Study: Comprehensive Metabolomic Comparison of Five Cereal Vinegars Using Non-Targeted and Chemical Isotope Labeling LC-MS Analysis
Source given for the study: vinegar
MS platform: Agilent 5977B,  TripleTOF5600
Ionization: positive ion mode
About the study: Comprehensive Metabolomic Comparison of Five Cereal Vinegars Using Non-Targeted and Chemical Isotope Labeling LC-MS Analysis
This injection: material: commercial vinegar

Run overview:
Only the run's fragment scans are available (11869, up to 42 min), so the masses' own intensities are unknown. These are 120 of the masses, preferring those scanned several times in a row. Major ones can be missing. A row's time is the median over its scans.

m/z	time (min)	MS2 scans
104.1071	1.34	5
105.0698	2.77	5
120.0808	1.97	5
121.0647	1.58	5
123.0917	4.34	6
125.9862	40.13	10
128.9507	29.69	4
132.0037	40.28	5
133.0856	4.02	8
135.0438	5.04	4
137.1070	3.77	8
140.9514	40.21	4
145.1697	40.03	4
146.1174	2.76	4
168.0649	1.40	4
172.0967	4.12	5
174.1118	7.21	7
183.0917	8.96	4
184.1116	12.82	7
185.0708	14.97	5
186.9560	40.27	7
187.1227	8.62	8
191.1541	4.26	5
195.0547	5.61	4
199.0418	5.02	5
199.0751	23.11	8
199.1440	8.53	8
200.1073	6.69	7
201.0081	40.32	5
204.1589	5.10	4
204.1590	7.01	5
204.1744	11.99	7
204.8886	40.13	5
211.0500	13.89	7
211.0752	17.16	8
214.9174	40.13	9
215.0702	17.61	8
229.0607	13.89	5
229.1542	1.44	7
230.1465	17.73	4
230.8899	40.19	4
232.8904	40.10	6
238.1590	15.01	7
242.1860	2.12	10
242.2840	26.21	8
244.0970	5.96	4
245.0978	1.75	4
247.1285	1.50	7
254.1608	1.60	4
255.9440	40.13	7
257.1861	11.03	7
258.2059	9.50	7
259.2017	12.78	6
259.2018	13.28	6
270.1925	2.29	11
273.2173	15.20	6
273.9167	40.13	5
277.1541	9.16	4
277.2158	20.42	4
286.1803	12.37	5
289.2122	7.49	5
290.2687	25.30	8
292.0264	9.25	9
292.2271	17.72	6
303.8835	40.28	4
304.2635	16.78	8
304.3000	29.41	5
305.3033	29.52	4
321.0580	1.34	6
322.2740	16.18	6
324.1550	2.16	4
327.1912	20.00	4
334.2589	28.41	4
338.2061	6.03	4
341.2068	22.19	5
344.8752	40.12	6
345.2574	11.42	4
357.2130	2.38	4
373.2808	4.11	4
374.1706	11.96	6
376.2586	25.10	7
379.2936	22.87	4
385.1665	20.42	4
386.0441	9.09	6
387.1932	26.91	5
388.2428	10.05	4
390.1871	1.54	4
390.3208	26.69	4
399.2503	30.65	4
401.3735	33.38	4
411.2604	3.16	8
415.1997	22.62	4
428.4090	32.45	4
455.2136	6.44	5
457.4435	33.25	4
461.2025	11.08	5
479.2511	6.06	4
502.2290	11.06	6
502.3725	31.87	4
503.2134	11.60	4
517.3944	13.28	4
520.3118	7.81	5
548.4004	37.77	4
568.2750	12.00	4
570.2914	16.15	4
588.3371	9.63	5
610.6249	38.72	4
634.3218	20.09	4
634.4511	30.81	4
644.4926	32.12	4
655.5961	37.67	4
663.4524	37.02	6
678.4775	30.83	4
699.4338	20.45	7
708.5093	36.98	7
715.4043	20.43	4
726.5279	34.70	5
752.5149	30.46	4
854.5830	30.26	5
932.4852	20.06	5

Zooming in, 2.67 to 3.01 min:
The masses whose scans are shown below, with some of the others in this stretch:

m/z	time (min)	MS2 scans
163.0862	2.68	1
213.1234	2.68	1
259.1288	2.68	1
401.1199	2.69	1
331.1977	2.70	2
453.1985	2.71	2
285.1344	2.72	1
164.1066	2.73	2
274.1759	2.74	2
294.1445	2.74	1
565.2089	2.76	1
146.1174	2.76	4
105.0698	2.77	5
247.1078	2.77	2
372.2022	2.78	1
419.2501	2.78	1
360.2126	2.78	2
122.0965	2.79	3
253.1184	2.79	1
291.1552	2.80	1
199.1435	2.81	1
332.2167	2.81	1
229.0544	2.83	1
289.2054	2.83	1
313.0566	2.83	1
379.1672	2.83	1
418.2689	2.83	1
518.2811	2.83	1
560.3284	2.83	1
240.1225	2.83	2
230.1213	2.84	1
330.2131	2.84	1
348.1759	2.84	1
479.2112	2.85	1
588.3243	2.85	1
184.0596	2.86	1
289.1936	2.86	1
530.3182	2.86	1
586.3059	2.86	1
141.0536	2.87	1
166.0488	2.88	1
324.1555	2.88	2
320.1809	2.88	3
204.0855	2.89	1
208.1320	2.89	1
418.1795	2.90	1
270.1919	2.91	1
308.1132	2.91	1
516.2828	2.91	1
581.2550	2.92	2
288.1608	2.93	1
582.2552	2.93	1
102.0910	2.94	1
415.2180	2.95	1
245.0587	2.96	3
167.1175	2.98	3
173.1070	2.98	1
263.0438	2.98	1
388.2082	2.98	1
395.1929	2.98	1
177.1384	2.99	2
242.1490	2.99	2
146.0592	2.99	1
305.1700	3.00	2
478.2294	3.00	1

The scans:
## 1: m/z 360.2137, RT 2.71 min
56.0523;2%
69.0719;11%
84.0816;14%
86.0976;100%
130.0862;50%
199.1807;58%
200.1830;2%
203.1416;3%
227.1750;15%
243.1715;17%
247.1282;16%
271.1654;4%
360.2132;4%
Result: Ion C16H30N3O6+, likely [M+H]+ of C16H29N3O6; structure open. (p = 0.95).
Chance of each structure for C16H29N3O6 [M+H]+:
  Ile-Ile-Asp, CCC(C)C(N)C(=O)NC(C(=O)NC(CC(=O)O)C(=O)O)C(C)CC (0.11)
  Ile-Leu-Asp, CCC(C)C(N)C(=O)NC(CC(C)C)C(=O)NC(CC(=O)O)C(=O)O (0.09)
  Leu-Ile-Asp, CCC(C)C(NC(=O)C(N)CC(C)C)C(=O)NC(CC(=O)O)C(=O)O (0.08)
  Leu-Leu-Asp, CC(C)CC(N)C(=O)NC(CC(C)C)C(=O)NC(CC(=O)O)C(=O)O (0.06)
  something else (0.66)
Peak assignments:
  84.0816 C5H10N+
  86.0976 C5H12N+
  130.0862 C6H12NO2+
  199.1807 C11H23N2O+
  227.1750 C12H23N2O2+
  243.1715 C12H23N2O3+
  247.1282 C10H19N2O5+
  271.1654 C13H23N2O4+ (C3H7NO2 lost)
  360.2132 C16H30N3O6+ (precursor)

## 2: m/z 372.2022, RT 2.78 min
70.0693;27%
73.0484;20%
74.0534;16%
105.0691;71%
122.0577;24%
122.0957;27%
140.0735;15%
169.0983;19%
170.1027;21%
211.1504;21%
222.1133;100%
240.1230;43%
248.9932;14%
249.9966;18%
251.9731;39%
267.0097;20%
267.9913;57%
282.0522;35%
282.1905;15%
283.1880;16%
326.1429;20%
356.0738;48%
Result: By mass alone: 170.1027 C6H12N5O+.

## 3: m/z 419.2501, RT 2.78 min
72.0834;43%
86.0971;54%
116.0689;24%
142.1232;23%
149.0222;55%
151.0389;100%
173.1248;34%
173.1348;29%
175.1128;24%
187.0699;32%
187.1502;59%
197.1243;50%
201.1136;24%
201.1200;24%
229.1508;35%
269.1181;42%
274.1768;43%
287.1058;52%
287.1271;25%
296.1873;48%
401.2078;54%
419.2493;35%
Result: By mass alone: 86.0971 C5H12N+. Often a marker: 86.0971 (leucine or isoleucine immonium); isomers are possible.

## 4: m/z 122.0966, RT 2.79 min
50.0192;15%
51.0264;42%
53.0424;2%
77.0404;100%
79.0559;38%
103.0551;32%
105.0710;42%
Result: Tentative composition C8H12N+. This scan alone may not settle the call. Much of the strong signal is not assigned to this ion.

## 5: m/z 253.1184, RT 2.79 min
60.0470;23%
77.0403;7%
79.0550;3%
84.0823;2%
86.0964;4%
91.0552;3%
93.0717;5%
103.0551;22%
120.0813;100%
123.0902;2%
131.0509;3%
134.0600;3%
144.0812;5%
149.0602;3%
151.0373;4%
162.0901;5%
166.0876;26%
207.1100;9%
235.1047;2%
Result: Ser-phe, NC(CO)C(=O)NC(Cc1ccccc1)C(=O)O or a close isomer (C12H16N2O4, [M+H]+). (p = 0.94).
Peak assignments:
  103.0551 C8H7+
  120.0813 C8H10N+
  144.0812 C10H10N+
  166.0876 C9H12NO2+ (C3H5NO2 lost)

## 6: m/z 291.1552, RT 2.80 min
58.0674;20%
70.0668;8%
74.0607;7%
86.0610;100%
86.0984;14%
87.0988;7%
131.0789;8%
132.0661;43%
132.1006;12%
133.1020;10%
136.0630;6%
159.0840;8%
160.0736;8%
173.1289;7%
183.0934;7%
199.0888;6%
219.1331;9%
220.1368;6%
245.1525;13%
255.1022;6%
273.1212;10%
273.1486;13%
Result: By mass alone: 133.1020 C10H13+, 132.0661 C5H10NO3+, 86.0610 C4H8NO+, 74.0607 C3H8NO+. Candidate ion formulas, none certain: C12H23N2O6+ 0.30.

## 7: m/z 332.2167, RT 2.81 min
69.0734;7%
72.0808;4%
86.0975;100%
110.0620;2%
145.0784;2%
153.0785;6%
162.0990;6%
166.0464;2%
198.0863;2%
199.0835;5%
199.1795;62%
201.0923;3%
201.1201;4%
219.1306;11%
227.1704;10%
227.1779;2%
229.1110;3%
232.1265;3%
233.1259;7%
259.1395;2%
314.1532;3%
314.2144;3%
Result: Ion C15H30N3O5+, likely [M+H]+ of C15H29N3O5; structure open. (p = 0.94).
Peak assignments:
  72.0808 C4H10N+
  86.0975 C5H12N+
  199.1795 C11H23N2O+

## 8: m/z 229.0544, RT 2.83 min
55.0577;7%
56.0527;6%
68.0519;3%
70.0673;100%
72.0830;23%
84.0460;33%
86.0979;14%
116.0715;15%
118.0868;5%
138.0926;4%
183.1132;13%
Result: No annotation.

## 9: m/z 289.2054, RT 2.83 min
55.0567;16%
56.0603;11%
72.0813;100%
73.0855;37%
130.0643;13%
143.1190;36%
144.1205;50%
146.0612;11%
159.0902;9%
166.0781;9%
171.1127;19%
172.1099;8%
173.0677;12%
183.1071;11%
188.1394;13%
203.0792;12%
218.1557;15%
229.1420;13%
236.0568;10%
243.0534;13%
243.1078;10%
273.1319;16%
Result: By mass alone: 143.1190 C7H15N2O+, 72.0813 C4H10N+.

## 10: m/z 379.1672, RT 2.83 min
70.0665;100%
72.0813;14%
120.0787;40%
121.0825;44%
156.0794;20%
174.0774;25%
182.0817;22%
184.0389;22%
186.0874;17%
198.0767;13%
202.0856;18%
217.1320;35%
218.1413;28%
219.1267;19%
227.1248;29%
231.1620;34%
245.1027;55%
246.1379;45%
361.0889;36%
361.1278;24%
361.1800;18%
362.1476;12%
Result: By mass alone: 72.0813 C4H10N+.

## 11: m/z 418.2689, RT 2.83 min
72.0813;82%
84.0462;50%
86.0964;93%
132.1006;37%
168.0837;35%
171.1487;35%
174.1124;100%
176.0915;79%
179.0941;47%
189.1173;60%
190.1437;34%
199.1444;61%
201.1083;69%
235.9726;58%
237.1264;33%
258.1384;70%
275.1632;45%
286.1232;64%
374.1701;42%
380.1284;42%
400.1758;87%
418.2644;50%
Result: By mass alone: 86.0964 C5H12N+, 72.0813 C4H10N+. Often a marker: 86.0964 (leucine or isoleucine immonium); isomers are possible.

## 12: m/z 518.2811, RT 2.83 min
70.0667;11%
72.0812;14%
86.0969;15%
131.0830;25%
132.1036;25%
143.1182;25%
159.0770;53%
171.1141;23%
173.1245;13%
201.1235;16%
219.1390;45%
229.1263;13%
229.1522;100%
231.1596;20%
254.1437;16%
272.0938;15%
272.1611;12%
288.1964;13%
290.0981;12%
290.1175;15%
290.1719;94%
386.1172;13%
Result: By mass alone: 86.0969 C5H12N+, 72.0812 C4H10N+. Often a marker: 86.0969 (leucine or isoleucine immonium); isomers are possible.

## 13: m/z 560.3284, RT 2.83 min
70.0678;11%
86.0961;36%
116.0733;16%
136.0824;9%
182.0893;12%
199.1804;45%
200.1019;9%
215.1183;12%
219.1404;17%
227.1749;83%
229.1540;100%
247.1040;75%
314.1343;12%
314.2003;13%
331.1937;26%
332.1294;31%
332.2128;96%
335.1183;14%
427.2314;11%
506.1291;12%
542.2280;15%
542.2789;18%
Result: By mass alone: 86.0961 C5H12N+. Often a marker: 86.0961 (leucine or isoleucine immonium); isomers are possible.

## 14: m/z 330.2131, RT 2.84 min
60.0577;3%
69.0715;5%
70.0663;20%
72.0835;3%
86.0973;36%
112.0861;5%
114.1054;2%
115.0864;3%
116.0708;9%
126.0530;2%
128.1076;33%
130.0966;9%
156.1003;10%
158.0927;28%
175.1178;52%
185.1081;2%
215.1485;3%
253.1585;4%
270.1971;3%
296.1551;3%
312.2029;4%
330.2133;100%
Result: Ion C14H28N5O4+, likely [M+H]+ of C14H27N5O4; structure open. (p = 0.97).
Peak assignments:
  70.0663 C4H8N+
  86.0973 C5H12N+
  112.0861 C5H10N3+
  115.0864 C5H11N2O+
  116.0708 C5H10NO2+
  128.1076 C7H14NO+
  130.0966 C5H12N3O+
  158.0927 C6H12N3O2+
  175.1178 C6H15N4O2+
  185.1081 C12H13N2+
  312.2029 C14H26N5O3+ (H2O lost)
  330.2133 C14H28N5O4+ (precursor)

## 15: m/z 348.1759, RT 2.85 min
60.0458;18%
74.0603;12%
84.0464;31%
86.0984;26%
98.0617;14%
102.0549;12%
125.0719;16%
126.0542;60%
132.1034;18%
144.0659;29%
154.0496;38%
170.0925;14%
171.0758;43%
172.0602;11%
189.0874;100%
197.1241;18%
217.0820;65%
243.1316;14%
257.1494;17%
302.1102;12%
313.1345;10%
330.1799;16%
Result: Ion C14H26N3O7+, likely [M+H]+ of C14H25N3O7; structure open. (p = 0.94).
Chance of each structure for C14H25N3O7 [M+H]+:
  Ser-Glu-Leu, CC(C)CC(NC(=O)C(CCC(=O)O)NC(=O)C(N)CO)C(=O)O (0.24)
  Ser-Glu-Ile, CCC(C)C(NC(=O)C(CCC(=O)O)NC(=O)C(N)CO)C(=O)O (0.07)
  something else (0.69)
Peak assignments:
  74.0603 C3H8NO+
  102.0549 C4H8NO2+
  125.0719 C6H9N2O+
  126.0542 C6H8NO2+
  144.0659 C6H10NO3+
  154.0496 C7H8NO3+
  170.0925 C7H12N3O2+
  171.0758 C7H11N2O3+
  172.0602 C7H10NO4+
  189.0874 C7H13N2O4+
  217.0820 C8H13N2O5+
  257.1494 C12H21N2O4+ (C2H5NO3 lost)

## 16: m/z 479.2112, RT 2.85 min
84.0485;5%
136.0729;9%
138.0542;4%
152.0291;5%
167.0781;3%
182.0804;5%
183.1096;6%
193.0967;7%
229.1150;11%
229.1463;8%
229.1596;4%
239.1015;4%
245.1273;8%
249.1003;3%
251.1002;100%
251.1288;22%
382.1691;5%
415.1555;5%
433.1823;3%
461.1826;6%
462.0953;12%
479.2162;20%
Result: Composition C20H32N4NaO8+; not identified further. Another ion of the same compound would help confirm this. (p = 0.93).
Peak assignments:
  182.0804 C9H12NO3+
  193.0967 C10H13N2O2+
  229.1596 C16H21O+
  479.2162 C20H32N4NaO8+ (precursor)

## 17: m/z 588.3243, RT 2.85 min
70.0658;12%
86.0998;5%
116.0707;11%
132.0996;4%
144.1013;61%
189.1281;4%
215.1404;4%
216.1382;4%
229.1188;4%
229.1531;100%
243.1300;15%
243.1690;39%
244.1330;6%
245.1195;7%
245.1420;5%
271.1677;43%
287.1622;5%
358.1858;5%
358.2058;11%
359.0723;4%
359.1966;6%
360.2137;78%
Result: By mass alone: 116.0707 C5H10NO2+, 70.0658 C4H8N+.

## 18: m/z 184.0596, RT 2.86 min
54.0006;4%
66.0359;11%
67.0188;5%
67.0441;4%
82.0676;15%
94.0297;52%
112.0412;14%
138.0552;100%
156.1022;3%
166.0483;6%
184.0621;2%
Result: Tentative composition C8H10NO4+. Another ion of the same compound would help confirm this. (p = 0.72).
Peak assignments:
  67.0188 C4H3O+
  94.0297 C5H4NO+ (C3H6O3 lost)
  138.0552 C7H8NO2+ (CH2O2 lost)
  184.0621 C8H10NO4+ (precursor)

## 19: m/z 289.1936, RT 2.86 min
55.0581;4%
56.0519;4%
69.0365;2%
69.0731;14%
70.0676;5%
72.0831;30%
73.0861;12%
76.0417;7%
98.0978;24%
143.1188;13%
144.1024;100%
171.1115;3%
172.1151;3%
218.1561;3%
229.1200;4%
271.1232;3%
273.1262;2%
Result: By mass alone: 143.1188 C7H15N2O+, 98.0978 C6H12N+.

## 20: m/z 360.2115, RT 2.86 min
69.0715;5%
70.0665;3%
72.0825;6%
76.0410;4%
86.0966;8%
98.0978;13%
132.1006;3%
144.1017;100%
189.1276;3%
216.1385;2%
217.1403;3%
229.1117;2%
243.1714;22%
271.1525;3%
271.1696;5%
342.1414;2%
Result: Ion C16H30N3O6+, likely [M+H]+ of C16H29N3O6; structure open. (p = 0.94).
Peak assignments:
  86.0966 C5H12N+
  98.0978 C6H12N+
  144.1017 C7H14NO2+
  243.1714 C12H23N2O3+

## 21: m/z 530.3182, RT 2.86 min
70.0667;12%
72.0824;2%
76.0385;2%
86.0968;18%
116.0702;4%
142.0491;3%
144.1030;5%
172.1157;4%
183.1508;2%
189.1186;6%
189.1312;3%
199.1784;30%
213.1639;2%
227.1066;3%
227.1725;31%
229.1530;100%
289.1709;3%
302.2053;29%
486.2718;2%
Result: By mass alone: 144.1030 C7H14NO2+, 86.0968 C5H12N+. Often a marker: 86.0968 (leucine or isoleucine immonium); isomers are possible.

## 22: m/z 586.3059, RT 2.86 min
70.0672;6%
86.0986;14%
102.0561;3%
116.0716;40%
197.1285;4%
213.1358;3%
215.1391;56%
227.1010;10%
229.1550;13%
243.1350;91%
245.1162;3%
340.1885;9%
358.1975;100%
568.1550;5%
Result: Ion C26H44N5O10+, likely [M+H]+ of C26H43N5O10; structure open. (p = 0.99).
Peak assignments:
  116.0716 C5H10NO2+
  197.1285 C10H17N2O2+
  215.1391 C10H19N2O3+
  229.1550 C11H21N2O3+
  243.1350 C11H19N2O4+
  340.1885 C16H26N3O5+
  358.1975 C16H28N3O6+

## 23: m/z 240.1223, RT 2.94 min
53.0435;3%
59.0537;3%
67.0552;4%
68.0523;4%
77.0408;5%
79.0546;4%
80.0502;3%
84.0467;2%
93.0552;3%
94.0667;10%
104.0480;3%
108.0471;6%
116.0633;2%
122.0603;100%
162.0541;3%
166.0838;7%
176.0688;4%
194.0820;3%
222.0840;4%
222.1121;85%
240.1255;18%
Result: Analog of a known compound (CCOC(=O)C1=C(C)N=C(C)C(C(=O)OCC)C1C); mass difference -28.0313, -C2H4. 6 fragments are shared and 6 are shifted. Ion C12H18NO4+, neutral C12H17NO4. The link is tentative.
Peak assignments:
  79.0546 C6H7+
  80.0502 C5H6N+
  93.0552 C3H9O3+
  122.0603 C7H8NO+
  194.0820 C10H12NO3+ (C2H6O lost)
  222.1121 C12H16NO3+ (H2O lost)
  240.1255 C12H18NO4+ (precursor)

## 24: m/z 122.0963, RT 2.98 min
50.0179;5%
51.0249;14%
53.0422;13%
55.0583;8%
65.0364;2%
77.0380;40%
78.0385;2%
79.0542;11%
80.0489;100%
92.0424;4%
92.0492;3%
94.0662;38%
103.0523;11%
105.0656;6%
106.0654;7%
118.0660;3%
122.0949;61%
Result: Neutral losses: C2H4 to 94.0662, C3H6 to 80.0489, C2H7N to 77.0380. Candidate ion formulas, none certain: C8H12N+ 0.85. The first would be C8H11N as [M+H]+. If C8H12N+: fragment formulas: 106.0654 C7H8N+, 94.0662 C6H8N+, 80.0489 C5H6N+, 79.0542 C6H7+, 77.0380 C6H5+. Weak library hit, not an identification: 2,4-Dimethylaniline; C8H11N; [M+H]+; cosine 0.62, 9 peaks.

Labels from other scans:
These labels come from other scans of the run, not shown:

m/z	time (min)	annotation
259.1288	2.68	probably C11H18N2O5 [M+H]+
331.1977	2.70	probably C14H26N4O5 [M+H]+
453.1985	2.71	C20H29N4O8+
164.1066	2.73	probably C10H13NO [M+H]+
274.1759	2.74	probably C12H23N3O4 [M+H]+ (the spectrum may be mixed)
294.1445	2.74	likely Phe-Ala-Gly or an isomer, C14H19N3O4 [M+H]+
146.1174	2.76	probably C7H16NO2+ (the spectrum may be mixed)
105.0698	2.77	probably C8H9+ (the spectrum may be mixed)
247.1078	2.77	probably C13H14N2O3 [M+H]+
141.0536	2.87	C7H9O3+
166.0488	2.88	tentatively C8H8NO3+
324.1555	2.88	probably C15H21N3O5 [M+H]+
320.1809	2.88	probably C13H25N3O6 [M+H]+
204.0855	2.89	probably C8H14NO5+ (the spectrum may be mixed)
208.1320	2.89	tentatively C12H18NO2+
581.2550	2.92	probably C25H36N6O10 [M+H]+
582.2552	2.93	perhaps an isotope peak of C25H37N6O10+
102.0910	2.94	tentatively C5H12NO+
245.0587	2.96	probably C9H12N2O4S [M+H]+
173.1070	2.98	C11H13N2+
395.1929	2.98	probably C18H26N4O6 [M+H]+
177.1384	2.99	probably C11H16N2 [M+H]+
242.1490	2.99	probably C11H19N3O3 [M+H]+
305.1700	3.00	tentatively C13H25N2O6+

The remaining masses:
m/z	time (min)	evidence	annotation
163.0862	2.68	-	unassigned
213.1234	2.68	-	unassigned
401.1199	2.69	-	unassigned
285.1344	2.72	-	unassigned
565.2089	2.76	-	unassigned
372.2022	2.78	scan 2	unassigned
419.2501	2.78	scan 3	unassigned
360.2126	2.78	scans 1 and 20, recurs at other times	probably C16H29N3O6 [M+H]+ (perhaps background, or a peak's tail)
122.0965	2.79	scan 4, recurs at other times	tentatively C8H12N+ (the spectrum may be mixed) (perhaps background, or a peak's tail)
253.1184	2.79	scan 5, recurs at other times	Ser-phe or an isomer, C12H16N2O4 [M+H]+ (perhaps background, or a peak's tail)
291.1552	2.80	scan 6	unassigned
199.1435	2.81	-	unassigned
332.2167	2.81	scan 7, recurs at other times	probably C15H29N3O5 [M+H]+ (perhaps background, or a peak's tail)
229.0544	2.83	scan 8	unassigned
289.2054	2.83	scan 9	unassigned
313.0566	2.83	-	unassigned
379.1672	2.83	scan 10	unassigned
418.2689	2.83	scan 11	unassigned
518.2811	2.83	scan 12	unassigned
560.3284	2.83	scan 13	unassigned
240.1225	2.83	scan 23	C12H18NO4+
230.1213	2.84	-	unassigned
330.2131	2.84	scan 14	probably C14H27N5O4 [M+H]+
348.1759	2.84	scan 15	probably C14H25N3O7 [M+H]+
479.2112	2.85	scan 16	probably C20H32N4NaO8+
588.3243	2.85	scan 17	unassigned
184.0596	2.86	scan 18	tentatively C8H10NO4+
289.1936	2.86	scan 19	unassigned
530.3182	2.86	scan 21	unassigned
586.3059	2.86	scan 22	probably C26H43N5O10 [M+H]+
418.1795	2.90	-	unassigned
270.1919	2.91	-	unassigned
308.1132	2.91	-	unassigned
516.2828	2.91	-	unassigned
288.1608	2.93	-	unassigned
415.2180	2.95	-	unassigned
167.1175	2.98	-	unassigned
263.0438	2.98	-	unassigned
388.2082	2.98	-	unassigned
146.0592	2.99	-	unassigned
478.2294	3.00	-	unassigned